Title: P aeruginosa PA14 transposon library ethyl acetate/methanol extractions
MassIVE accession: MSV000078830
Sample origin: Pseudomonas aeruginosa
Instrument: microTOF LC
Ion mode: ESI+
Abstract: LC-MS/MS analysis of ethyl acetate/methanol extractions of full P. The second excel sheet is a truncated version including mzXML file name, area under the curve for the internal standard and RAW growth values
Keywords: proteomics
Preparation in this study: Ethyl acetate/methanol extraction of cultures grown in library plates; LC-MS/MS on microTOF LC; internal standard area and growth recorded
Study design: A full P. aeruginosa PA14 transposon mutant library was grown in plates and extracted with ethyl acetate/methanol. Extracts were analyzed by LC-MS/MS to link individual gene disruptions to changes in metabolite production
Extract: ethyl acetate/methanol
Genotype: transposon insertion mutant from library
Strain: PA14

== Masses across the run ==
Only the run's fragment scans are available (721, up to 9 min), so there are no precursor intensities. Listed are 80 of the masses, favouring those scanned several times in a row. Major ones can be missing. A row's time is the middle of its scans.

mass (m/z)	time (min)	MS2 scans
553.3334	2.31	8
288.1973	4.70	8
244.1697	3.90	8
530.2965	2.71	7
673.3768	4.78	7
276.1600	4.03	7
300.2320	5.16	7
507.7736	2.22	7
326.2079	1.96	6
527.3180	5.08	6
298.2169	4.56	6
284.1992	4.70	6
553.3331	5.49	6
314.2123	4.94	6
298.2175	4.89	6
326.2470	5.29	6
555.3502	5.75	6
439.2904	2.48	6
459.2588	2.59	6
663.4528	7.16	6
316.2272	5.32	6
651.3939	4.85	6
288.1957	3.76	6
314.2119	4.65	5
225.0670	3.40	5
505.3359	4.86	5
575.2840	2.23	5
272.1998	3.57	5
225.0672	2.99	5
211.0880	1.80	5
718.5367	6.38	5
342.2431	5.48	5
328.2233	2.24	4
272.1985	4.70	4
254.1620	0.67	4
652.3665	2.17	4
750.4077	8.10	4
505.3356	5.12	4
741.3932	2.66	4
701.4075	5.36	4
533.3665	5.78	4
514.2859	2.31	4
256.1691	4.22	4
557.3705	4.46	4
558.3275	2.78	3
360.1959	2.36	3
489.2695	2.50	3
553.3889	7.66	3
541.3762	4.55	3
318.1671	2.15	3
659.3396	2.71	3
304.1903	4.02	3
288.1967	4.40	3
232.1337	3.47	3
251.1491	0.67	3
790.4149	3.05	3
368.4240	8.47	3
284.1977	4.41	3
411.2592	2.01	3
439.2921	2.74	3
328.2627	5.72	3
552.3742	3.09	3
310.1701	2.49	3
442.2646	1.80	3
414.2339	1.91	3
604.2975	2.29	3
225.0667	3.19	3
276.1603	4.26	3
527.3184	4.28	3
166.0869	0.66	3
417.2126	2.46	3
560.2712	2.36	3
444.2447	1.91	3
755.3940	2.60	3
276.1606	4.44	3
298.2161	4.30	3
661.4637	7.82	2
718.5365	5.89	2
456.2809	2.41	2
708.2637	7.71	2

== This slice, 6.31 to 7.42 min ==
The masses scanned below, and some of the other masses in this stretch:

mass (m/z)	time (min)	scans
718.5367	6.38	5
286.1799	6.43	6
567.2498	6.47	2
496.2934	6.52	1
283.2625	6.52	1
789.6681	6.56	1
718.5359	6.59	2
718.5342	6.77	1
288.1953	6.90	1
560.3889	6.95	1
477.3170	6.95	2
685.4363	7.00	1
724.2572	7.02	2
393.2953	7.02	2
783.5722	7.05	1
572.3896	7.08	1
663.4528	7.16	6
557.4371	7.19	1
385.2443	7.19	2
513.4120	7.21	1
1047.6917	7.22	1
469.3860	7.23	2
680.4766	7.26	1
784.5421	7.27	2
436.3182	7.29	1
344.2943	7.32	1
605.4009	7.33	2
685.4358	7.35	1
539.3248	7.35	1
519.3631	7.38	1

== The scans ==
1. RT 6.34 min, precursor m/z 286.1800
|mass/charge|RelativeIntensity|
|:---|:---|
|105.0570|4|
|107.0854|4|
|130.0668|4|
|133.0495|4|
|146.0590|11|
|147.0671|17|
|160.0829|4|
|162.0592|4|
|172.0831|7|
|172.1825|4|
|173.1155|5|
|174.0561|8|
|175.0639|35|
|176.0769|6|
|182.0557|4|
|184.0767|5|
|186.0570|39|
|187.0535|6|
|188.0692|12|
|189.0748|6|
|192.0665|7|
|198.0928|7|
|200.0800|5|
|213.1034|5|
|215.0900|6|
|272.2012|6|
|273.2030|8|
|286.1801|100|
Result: C18H24NO2+; most likely C18H23NO2 as [M+H]+. No structure assigned.
Chance of each structure for C18H23NO2 [M+H]+: 1-hydroxy-2-(non-1-en-1-yl)quinolin-4-one, CCCCCCCC=Cc1cc(=O)c2ccccc2n1O: 21%; 3-(3-cyclohexylpropyl)-4-hydroxy-1H-quinolin-2-one, O=c1[nH]c2ccccc2c(O)c1CCCC1CCCCC1: 9%; 1-hydroxy-2-[(E)-non-2-enyl]quinolin-4-one, CCCCCCC=CCc1cc(=O)c2ccccc2n1O: 7%; other: 63%

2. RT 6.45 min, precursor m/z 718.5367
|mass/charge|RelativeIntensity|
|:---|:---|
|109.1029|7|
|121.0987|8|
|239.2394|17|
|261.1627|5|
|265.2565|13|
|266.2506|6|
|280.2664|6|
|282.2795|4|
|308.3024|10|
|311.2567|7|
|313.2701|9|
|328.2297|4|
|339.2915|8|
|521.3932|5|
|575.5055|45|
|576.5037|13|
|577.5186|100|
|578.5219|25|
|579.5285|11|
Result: Ion formula probably C39H77NO8P+. This scan alone may not settle the call.

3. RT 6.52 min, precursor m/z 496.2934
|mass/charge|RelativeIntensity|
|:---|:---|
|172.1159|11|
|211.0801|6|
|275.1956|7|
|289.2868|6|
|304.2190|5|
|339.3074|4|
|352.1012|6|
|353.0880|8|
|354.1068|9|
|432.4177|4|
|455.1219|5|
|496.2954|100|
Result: Ion formula probably C28H44NNaO3P+. Another ion of the same compound would help confirm this.

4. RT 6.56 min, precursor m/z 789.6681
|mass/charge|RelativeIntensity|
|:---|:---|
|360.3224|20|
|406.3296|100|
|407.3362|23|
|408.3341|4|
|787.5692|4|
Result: Ion formula probably C46H90N2NaO6+.

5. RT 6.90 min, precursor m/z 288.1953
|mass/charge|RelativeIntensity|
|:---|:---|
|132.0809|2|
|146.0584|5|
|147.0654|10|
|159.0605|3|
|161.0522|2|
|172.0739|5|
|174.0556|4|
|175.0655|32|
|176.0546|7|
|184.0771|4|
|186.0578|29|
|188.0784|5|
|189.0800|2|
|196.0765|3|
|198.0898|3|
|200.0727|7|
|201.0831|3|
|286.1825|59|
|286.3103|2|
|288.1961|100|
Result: Ion formula probably C18H26NO2+. This scan alone may not settle the call.

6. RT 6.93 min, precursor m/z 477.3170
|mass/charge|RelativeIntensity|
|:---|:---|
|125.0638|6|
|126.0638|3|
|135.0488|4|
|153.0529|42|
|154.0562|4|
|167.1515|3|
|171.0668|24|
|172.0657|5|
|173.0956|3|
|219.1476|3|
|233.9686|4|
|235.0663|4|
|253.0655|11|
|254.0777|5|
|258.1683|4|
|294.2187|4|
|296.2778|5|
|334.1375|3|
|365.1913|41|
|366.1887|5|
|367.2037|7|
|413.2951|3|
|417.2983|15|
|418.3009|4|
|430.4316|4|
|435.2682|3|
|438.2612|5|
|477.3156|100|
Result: C26H46NaO6+; most likely C26H46O6 as [M+Na]+. No structure assigned.
Chance of each structure for C26H46O6 [M+Na]+: CCCCC(CC)COC(=O)C1CCC(OC(C)=O)CC1C(=O)OCC(CC)CCCC (in silico): 6%; CCCCC(CC)COC(=O)C1CC(OC(C)=O)CC(C(=O)OCC(CC)CCCC)C1 (in silico): 4%; other: 90%

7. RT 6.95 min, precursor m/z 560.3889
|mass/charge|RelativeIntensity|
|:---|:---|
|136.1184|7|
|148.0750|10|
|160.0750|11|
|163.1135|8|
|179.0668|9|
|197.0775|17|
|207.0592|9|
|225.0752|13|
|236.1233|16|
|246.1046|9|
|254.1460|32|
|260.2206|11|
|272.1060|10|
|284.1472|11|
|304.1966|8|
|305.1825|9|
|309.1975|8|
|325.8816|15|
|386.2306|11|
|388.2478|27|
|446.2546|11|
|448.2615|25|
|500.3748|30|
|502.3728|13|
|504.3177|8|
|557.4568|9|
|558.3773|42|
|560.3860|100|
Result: Ion formula probably C31H55NNaO6+. This scan alone may not settle the call.

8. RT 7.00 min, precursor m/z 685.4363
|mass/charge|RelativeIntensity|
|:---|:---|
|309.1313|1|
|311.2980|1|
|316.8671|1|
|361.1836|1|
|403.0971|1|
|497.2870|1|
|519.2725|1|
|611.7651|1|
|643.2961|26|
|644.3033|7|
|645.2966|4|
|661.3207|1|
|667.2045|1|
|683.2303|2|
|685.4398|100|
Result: The ion is C42H63NaO4P+. Another ion of the same compound would help confirm this.

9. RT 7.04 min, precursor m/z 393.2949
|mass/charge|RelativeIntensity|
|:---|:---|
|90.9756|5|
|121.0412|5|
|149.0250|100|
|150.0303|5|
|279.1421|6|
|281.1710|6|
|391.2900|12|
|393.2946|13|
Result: Ion formula probably C22H42NaO4+. This scan alone may not settle the call. Some main peaks are unassigned, so the spectrum may be mixed.

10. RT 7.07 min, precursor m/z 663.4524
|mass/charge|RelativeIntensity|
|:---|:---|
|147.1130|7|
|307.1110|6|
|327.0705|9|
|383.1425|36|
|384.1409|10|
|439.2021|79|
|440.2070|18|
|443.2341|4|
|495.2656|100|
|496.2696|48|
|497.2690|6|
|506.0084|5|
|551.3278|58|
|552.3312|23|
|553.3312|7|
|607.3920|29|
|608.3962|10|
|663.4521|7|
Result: [M+H]+ of C42H63O4P, probably Tris(2,4-di-tert-butylphenyl)phosphate, CC(C)(C)c1ccc(OP(=O)(Oc2ccc(C(C)(C)C)cc2C(C)(C)C)Oc2ccc(C(C)(C)C)cc2C(C)(C)C)c(C(C)(C)C)c1. Likely class: Organic phosphoric acids and derivatives.
Chance of each structure for C42H63O4P [M+H]+: Tris(2,4-di-tert-butylphenyl)phosphate, CC(C)(C)c1ccc(OP(=O)(Oc2ccc(C(C)(C)C)cc2C(C)(C)C)Oc2ccc(C(C)(C)C)cc2C(C)(C)C)c(C(C)(C)C)c1: 83%; other: 17%

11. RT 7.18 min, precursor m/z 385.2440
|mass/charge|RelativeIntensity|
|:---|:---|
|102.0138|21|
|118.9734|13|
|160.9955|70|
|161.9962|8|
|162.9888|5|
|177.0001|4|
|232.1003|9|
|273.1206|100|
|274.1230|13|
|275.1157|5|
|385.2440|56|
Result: C19H37N4S2+; most likely C19H36N4S2 as [M+H]+. No structure assigned.
Chance of each structure for C19H36N4S2 [M+H]+: 4,6-bis(octylsulfanyl)-1,3,5-triazin-2-amine, CCCCCCCCSc1nc(N)nc(SCCCCCCCC)n1: 23%; 6-(dioctylamino)-1H-1,3,5-triazine-2,4-dithione, CCCCCCCCN(CCCCCCCC)c1nc(=S)[nH]c(=S)[nH]1: 9%; CCCCC(CC)CSc1nc(N)nc(SCC(CC)CCCC)n1 (in silico): 7%; 6-[bis(2-ethylhexyl)amino]-1H-1,3,5-triazine-2,4-dithione, CCCCC(CC)CN(CC(CC)CCCC)c1nc(=S)[nH]c(=S)[nH]1: 3%; other: 58%

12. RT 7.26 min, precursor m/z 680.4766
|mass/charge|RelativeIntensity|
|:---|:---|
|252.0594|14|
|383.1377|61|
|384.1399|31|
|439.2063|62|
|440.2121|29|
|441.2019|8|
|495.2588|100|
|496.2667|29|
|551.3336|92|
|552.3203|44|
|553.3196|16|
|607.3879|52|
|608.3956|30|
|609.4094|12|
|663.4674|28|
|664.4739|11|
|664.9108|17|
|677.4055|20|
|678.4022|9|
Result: The ion is C42H67NO4P+. Likely class: Organic phosphoric acids and derivatives.

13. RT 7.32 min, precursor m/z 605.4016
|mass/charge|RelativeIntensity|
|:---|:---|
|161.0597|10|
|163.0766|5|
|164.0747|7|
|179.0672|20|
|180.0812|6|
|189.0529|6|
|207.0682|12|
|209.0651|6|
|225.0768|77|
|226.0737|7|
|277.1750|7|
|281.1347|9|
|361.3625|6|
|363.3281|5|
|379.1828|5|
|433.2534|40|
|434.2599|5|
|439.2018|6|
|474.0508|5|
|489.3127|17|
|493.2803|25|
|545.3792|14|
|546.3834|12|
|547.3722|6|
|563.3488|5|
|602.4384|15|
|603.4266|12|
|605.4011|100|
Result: Ion formula probably C33H58NaO8+.

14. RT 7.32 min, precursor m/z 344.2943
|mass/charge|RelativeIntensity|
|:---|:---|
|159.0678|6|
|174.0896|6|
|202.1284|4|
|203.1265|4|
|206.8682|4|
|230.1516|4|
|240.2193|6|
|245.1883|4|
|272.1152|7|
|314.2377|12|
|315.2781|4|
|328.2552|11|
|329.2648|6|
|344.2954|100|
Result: Ion formula probably C23H38NO+. This scan alone may not settle the call.

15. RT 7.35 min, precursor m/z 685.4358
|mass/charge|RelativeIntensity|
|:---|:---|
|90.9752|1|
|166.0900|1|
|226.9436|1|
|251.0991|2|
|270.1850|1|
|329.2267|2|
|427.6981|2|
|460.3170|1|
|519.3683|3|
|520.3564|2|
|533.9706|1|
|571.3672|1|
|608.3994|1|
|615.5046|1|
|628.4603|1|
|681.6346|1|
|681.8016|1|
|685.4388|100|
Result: The ion is C42H63NaO4P+. Another ion of the same compound would help confirm this.

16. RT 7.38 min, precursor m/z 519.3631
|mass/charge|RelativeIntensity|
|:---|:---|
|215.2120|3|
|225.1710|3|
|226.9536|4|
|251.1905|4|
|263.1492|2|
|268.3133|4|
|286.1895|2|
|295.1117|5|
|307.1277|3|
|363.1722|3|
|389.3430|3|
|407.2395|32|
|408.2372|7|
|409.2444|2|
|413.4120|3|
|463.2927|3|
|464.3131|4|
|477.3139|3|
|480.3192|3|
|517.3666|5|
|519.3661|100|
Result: Ion formula probably C29H52NaO6+. This scan alone may not settle the call.

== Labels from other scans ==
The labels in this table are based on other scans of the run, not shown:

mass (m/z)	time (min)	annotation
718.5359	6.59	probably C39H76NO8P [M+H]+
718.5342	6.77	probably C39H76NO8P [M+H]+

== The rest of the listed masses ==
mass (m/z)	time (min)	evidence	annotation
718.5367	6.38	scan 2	tentatively C39H77NO8P+
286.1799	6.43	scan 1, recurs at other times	probably C18H23NO2 [M+H]+ (perhaps background, or a peak's tail)
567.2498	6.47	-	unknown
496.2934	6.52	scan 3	tentatively C28H44NNaO3P+
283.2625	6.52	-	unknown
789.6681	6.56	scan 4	tentatively C46H90N2NaO6+
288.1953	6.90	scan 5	tentatively C18H26NO2+
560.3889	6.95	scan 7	tentatively C31H55NNaO6+
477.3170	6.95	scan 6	probably C26H46O6 [M+Na]+
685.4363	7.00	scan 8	probably C42H63NaO4P+
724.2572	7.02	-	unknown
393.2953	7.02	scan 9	tentatively C22H42NaO4+ (the spectrum may be mixed)
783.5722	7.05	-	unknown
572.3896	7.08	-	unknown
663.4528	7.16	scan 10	likely Tris(2,4-di-tert-butylphenyl)phosphate, C42H63O4P [M+H]+, usually a lab contaminant
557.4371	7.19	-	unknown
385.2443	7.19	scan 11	probably C19H36N4S2 [M+H]+
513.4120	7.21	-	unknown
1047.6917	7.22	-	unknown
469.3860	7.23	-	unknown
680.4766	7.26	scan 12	C42H67NO4P+
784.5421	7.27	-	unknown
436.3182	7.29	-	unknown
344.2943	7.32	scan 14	tentatively C23H38NO+
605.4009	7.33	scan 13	tentatively C33H58NaO8+
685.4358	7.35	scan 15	probably C42H63NaO4P+
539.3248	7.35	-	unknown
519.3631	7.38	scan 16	tentatively C29H52NaO6+